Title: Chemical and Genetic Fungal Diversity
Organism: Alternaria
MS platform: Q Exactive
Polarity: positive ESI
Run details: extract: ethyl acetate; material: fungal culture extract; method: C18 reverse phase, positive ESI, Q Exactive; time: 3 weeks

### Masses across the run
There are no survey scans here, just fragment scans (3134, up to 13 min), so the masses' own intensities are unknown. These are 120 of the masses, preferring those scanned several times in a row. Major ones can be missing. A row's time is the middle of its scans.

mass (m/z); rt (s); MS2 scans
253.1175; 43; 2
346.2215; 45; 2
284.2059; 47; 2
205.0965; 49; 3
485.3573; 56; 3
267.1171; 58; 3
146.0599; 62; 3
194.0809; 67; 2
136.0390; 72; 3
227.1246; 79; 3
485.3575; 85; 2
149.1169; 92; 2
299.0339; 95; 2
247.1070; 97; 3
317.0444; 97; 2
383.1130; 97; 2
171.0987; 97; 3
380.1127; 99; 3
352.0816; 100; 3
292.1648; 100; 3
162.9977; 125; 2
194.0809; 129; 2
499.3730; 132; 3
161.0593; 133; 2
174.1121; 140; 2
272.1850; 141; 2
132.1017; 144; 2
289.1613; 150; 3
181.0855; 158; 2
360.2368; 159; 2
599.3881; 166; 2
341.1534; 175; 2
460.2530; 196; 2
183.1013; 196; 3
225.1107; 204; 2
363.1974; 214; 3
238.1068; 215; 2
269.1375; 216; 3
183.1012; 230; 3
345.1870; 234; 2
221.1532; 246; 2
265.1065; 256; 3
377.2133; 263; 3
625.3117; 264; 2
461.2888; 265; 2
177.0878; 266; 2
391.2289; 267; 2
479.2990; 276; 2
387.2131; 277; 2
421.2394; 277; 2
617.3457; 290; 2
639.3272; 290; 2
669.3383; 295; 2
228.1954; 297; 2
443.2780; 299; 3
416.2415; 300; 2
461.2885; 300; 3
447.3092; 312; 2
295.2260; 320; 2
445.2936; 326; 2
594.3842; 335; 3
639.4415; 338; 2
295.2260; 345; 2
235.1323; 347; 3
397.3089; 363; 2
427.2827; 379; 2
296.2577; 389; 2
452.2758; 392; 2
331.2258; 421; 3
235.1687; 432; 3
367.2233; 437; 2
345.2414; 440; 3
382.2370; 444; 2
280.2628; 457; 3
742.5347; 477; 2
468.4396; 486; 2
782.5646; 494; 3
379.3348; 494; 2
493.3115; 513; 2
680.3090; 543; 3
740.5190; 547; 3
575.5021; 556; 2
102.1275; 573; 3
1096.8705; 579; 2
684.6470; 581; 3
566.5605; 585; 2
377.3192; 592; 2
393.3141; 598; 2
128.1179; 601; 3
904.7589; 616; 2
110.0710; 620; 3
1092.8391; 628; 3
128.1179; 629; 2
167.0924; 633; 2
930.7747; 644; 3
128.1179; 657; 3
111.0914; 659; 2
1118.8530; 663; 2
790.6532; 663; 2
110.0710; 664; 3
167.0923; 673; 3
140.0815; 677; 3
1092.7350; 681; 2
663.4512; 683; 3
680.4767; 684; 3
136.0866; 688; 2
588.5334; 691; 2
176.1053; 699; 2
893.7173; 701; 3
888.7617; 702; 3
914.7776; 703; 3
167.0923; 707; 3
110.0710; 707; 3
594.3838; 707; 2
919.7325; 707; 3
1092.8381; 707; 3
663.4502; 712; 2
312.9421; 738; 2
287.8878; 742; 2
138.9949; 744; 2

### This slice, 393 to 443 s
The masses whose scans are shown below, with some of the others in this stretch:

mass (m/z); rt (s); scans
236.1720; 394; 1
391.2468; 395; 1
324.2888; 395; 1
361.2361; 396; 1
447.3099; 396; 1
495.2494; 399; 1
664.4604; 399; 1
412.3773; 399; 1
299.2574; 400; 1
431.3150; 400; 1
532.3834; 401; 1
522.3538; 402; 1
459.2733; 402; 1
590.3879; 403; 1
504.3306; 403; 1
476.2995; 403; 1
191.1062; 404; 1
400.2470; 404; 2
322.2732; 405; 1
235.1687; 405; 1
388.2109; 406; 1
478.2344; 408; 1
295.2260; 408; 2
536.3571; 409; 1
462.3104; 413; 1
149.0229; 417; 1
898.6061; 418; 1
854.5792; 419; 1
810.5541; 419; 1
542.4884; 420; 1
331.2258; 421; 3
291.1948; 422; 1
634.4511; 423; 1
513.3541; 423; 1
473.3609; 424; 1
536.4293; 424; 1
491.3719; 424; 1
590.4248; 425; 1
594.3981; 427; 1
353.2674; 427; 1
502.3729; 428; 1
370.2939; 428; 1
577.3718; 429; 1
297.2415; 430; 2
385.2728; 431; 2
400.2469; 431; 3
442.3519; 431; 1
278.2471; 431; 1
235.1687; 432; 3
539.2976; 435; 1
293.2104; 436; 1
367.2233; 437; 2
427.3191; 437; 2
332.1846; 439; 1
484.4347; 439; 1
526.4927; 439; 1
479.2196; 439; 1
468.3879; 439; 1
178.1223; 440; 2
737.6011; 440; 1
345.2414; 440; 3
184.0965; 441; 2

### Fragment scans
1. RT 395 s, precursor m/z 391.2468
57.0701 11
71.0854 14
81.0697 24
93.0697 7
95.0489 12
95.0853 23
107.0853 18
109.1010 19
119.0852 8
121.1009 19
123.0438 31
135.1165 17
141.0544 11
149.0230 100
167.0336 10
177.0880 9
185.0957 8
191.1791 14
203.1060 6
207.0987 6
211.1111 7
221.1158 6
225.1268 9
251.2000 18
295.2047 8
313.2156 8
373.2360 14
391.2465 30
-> Peaks explained: 149.0230 C8H5O3+, 123.0438 C7H7O2+, 95.0853 C7H11+, 81.0697 C6H9+. Ion formula C23H35O5+; adduct and structure open. Confidence 1.00. Class: Prenol lipids.

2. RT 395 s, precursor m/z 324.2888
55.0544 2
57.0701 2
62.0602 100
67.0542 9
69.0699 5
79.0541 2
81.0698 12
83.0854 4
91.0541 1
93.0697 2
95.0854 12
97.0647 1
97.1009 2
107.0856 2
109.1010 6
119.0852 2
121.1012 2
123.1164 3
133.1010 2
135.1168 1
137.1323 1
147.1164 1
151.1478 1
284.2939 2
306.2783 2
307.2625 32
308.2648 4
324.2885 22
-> [M+H]+ of NAE 18:2, C20H37NO2. Confidence 0.96.

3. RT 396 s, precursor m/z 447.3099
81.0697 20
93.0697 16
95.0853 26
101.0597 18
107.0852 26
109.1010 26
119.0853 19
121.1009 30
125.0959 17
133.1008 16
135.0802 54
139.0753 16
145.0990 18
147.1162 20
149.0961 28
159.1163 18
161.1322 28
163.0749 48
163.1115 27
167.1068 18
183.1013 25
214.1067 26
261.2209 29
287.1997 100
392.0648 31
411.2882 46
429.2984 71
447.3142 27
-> Peaks explained: 429.2984 C27H41O4+, 287.1997 C19H27O2+, 163.0749 C10H11O2+, 135.0802 C9H11O+. Tentative composition C27H43O5+. Confidence 0.90.

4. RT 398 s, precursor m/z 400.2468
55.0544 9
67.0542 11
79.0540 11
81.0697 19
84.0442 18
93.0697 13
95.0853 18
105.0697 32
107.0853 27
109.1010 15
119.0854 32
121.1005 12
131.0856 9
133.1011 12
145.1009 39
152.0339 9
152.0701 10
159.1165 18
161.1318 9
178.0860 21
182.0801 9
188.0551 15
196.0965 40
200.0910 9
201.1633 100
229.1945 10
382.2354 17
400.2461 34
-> [M+H]+ of C24H33NO4. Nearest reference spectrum Altersetin, CC=CC=CC1C=CC2CC(C)CCC2C1(C)C(O)=C1C(=O)C(C(C)O)N=C1O; the fit is partial, so an isomer is as likely. Ambiguous: CC=CC=CC1C=CC2CC(C)CCC2C1(C)C(=O)c1c(O)[nH]c(C(C)O)c1O fits too.

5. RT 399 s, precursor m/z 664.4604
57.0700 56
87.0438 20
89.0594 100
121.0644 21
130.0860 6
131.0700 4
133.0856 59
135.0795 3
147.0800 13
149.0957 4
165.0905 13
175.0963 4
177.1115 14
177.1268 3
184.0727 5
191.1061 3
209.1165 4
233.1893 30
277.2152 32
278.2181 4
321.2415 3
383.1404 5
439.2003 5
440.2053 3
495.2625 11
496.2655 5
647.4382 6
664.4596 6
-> Peaks explained: 133.0856 C6H13O3+, 89.0594 C4H9O2+, 57.0700 C4H9+. Ion formula C34H66NO11+; adduct and structure open. Confidence 1.00.

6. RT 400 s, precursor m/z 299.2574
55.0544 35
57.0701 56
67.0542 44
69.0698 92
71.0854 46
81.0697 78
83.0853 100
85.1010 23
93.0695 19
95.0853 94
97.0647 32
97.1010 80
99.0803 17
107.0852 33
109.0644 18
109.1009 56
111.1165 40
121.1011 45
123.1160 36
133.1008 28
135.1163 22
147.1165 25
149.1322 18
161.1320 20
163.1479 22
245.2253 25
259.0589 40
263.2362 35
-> Peaks explained: 97.1010 C7H13+, 95.0853 C7H11+, 83.0853 C6H11+, 69.0698 C5H9+. Ion formula C18H35O3+; adduct and structure open. Confidence 1.00.

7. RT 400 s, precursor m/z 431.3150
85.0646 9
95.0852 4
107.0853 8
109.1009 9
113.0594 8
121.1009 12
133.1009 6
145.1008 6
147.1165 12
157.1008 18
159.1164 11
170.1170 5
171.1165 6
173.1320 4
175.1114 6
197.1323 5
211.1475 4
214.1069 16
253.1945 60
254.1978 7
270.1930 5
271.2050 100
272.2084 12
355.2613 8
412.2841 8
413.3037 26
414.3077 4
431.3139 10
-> Fragment formulas: 271.2050 C19H27O+, 253.1945 C19H25+. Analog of diosgenin (CC1CCC2(OC1)OC1CC3C4CC=C5CC(O)CCC5(C)C4CCC3(C)C1C2C); mass difference +15.9949, +O. (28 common, 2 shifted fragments) Likely C27H42O4, observed as [M+H]+. Treat the relationship as a lead only.

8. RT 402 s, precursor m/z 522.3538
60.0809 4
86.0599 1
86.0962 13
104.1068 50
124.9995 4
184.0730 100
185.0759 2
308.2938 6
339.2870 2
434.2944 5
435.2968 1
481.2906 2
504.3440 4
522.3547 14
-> [M+H]+ of LPC 18:1, C26H52NO7P (rule-based lipid annotation). Double-bond position and branching are not determined.

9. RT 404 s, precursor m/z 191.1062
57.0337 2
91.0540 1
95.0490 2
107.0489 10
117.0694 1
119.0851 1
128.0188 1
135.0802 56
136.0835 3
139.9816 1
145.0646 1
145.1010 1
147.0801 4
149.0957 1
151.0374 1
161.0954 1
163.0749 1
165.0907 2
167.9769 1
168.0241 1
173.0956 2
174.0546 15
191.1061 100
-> Ion formula C12H15O2+; adduct and structure open. Confidence 1.00.

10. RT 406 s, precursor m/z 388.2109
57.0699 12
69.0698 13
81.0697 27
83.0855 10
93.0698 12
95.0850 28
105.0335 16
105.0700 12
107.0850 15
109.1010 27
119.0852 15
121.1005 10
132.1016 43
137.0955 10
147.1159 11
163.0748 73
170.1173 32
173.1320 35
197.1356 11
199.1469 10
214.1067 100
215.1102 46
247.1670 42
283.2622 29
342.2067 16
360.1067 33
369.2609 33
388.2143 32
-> Ion formula C22H30NO5+; adduct and structure open. Confidence 0.93.

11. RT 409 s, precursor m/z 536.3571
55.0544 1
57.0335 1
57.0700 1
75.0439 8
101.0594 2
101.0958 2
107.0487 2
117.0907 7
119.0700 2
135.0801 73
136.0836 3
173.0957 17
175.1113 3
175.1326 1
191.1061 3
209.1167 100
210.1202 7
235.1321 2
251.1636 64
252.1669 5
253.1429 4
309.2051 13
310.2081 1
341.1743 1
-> Fragment formulas: 251.1636 C15H23O3+, 209.1167 C12H17O3+, 135.0801 C9H11O+. Likely formula C30H46O7 ([M+NH4]+, ion C30H50NO7+). Confidence 0.97.

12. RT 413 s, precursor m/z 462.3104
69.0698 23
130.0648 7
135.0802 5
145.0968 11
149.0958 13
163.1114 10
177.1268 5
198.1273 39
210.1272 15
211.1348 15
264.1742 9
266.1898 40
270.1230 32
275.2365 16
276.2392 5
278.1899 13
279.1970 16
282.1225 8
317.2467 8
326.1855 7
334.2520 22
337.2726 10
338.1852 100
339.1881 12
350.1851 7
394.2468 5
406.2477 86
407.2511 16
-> C29H39N3O2, [M+H]+: echinulin or an isomer (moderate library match). C=CC(C)(C)c1[nH]c2c(CC=C(C)C)cc(CC=C(C)C)cc2c1CC1NC(=O)C(C)NC1=O

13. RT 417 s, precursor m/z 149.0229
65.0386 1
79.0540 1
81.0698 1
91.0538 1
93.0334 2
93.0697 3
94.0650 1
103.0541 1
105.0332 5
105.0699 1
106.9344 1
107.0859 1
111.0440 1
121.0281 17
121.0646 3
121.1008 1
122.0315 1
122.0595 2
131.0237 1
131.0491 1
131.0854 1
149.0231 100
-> Ion formula C8H5O3+; adduct and structure open. Confidence 1.00.

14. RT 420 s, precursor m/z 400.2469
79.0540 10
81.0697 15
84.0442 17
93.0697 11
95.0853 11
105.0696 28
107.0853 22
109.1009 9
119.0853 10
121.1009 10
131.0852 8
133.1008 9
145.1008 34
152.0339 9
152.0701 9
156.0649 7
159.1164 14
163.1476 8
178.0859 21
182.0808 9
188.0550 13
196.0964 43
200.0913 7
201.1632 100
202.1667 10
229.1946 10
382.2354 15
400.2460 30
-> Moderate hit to Altersetin, CC=CC=CC1C=CC2CC(C)CCC2C1(C)C(O)=C1C(=O)C(C(C)O)N=C1O; C24H33NO4 as [M+H]+. The formula is firmer than the structure. The spectrum does not separate it from CC=CC=CC1C=CC2CC(C)CCC2C1(C)C(=O)c1c(O)[nH]c(C(C)O)c1O.

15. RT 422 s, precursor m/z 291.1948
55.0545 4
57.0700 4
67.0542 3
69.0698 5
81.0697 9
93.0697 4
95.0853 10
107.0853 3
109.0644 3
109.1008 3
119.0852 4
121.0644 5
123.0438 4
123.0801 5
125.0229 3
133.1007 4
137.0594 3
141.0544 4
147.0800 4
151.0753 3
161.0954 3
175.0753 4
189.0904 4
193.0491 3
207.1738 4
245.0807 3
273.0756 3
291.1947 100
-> Ion formula C18H27O3+; adduct and structure open. Confidence 0.99.

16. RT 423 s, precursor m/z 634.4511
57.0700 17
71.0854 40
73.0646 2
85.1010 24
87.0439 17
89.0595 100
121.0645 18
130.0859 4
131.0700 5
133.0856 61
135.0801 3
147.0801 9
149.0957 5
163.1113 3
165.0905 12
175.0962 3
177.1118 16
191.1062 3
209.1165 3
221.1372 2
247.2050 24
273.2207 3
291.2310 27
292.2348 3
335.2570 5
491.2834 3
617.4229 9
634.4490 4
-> Putatively Nonoxynol-9 (C33H60O10, [M+NH4]+): CCCCCCCCCc1ccc(OCCOCCOCCOCCOCCOCCOCCOCCOCCO)cc1

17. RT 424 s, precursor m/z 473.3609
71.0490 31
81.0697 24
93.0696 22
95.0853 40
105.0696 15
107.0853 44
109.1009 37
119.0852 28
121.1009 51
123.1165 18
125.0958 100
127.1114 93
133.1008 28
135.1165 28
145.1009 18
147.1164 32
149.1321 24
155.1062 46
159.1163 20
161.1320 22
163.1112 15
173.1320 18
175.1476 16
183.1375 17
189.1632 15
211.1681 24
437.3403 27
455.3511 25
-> Ion formula C30H49O4+; adduct and structure open. Confidence 1.00.

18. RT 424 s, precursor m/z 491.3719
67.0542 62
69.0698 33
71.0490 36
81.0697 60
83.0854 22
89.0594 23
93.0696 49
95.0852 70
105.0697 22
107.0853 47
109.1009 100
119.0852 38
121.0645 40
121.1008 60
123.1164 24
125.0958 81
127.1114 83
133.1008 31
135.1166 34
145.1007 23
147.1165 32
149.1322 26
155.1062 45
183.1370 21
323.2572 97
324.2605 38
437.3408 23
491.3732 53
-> Ion formula C30H51O5+; adduct and structure open. Confidence 1.00.

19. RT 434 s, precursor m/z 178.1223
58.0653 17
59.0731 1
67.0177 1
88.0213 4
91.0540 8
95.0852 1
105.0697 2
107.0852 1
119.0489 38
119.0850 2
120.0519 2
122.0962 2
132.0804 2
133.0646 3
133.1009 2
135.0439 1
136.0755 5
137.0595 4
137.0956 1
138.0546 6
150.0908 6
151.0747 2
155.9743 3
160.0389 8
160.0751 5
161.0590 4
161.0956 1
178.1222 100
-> Peaks explained: 150.0908 C9H12NO+, 119.0489 C8H7O+, 91.0540 C7H7+, 58.0653 C3H8N+. Ion formula C11H16NO+; adduct and structure open. Confidence 1.00.
Possible structures for C11H16NO [M]+ (probability): 0.16 (2-formylphenyl)methyl-trimethylazanium, C[N+](C)(C)Cc1ccccc1C=O | 0.09 trimethyl(phenacyl)azanium, C[N+](C)(C)CC(=O)c1ccccc1 | 0.06 (3-formylphenyl)methyl-trimethylazanium, C[N+](C)(C)Cc1cccc(C=O)c1 | 0.69 something else

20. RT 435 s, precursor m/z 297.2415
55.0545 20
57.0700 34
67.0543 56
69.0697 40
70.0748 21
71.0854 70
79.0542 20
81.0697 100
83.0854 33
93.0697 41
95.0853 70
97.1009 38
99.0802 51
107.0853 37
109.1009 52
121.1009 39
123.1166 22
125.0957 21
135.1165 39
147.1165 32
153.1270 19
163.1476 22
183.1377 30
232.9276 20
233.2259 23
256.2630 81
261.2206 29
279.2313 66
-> Assigned ions: 81.0697 C6H9+, 71.0854 C5H11+. Ion formula C18H33O3+; adduct and structure open. Confidence 1.00.

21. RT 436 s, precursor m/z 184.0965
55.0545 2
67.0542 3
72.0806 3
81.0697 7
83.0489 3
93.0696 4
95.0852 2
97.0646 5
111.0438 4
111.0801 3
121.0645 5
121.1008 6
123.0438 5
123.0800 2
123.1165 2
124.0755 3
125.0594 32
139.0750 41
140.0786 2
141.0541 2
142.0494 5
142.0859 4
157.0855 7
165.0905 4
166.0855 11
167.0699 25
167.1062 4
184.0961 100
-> Likely formula C9H13NO3 ([M+H]+, ion C9H14NO3+). Confidence 0.93.
Possible structures for C9H13NO3 [M+H]+ (probability): 0.20 3-Aipta, CC(=O)C1=C(O)C(C(C)C)NC1=O | 0.80 something else

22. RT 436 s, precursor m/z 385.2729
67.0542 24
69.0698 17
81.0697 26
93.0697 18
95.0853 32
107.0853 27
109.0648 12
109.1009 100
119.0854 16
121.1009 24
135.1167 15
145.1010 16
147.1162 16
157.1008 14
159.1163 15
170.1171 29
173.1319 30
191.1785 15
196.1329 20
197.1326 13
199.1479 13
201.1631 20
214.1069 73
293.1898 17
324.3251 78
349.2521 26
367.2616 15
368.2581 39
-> Ion formula C25H37O3+; adduct and structure open. Confidence 0.97.

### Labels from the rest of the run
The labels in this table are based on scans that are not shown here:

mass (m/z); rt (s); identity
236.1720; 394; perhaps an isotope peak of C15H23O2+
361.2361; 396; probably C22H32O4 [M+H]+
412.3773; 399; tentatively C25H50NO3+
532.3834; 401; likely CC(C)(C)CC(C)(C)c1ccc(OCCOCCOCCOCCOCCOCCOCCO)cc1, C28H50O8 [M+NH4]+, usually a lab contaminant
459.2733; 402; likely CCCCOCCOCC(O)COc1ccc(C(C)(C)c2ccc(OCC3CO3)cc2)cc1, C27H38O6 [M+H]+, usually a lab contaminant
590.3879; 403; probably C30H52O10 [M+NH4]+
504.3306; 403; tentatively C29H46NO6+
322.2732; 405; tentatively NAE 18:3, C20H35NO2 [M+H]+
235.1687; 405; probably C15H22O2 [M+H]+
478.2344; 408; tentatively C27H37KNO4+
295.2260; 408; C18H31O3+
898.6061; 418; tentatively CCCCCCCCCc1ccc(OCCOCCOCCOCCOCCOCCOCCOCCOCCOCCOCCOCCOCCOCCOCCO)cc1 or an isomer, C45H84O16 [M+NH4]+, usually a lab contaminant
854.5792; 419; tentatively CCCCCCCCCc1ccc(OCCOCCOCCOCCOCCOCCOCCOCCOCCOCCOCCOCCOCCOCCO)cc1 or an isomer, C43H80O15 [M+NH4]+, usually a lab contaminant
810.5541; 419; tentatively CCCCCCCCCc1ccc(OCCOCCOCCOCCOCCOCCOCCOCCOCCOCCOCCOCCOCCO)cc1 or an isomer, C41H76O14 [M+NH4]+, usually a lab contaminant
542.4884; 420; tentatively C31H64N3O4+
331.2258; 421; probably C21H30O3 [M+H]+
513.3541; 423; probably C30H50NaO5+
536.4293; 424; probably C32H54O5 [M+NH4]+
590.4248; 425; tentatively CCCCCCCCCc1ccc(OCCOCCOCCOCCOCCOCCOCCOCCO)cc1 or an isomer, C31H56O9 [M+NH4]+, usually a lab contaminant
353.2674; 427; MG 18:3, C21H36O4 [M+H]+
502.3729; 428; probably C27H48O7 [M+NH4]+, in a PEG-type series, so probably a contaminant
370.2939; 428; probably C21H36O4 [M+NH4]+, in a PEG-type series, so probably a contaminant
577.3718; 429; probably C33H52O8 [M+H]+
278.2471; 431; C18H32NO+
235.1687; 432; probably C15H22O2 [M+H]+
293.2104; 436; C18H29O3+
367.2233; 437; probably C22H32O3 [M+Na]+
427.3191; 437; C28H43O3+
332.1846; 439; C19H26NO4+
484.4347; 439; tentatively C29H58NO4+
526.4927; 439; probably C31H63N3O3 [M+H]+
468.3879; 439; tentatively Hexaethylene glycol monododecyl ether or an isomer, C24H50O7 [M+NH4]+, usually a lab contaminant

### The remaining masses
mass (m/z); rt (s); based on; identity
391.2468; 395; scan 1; C23H35O5+
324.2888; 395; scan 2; NAE 18:2, C20H37NO2 [M+H]+
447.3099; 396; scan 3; tentatively C27H43O5+
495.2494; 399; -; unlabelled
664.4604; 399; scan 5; C34H66NO11+
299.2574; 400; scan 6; C18H35O3+
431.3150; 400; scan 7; probably C27H42O4 [M+H]+
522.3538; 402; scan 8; LPC 18:1, C26H52NO7P [M+H]+
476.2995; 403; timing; probably [M+NH4]+ of the molecule that gives 459.2733 (C27H38O6), usually a lab contaminant
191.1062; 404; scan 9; C12H15O2+
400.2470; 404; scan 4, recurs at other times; tentatively Altersetin or an isomer, C24H33NO4 [M+H]+ (perhaps background, or a peak's tail)
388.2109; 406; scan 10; C22H30NO5+
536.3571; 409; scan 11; probably C30H46O7 [M+NH4]+
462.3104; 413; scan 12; tentatively echinulin or an isomer, C29H39N3O2 [M+H]+
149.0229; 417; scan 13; C8H5O3+
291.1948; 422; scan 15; C18H27O3+
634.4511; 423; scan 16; putatively Nonoxynol-9, C33H60O10 [M+NH4]+, usually a lab contaminant
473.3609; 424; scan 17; C30H49O4+
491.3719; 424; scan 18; C30H51O5+
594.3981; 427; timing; probably [M+NH4]+ of the molecule that gives 577.3718 (C33H52O8)
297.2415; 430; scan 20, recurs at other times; C18H33O3+ (perhaps background, or a peak's tail)
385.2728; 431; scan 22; C25H37O3+
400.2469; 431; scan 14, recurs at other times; tentatively Altersetin or an isomer, C24H33NO4 [M+H]+ (perhaps background, or a peak's tail)
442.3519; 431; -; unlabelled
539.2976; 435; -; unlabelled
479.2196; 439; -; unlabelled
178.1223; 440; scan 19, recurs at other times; C11H16NO+ (perhaps background, or a peak's tail)
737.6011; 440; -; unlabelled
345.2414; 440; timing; probably [M+H]+ of the molecule that gives 367.2233 (C22H32O3)
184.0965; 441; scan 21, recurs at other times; probably C9H13NO3 [M+H]+ (perhaps background, or a peak's tail)

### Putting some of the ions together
- At 402 s, 2 masses probably come from one molecule, likely CCCCOCCOCC(O)COc1ccc(C(C)(C)c2ccc(OCC3CO3)cc2)cc1 (C27H38O6), usually a lab contaminant: 459.2733 [M+H]+ and 476.2995 [M+NH4]+.
- At 429 s, 2 masses probably come from one molecule, C33H52O8: 577.3718 [M+H]+ and 594.3981 [M+NH4]+.
- At 437 s, 2 masses probably come from one molecule, C22H32O3: 367.2233 [M+Na]+ and 345.2414 [M+H]+.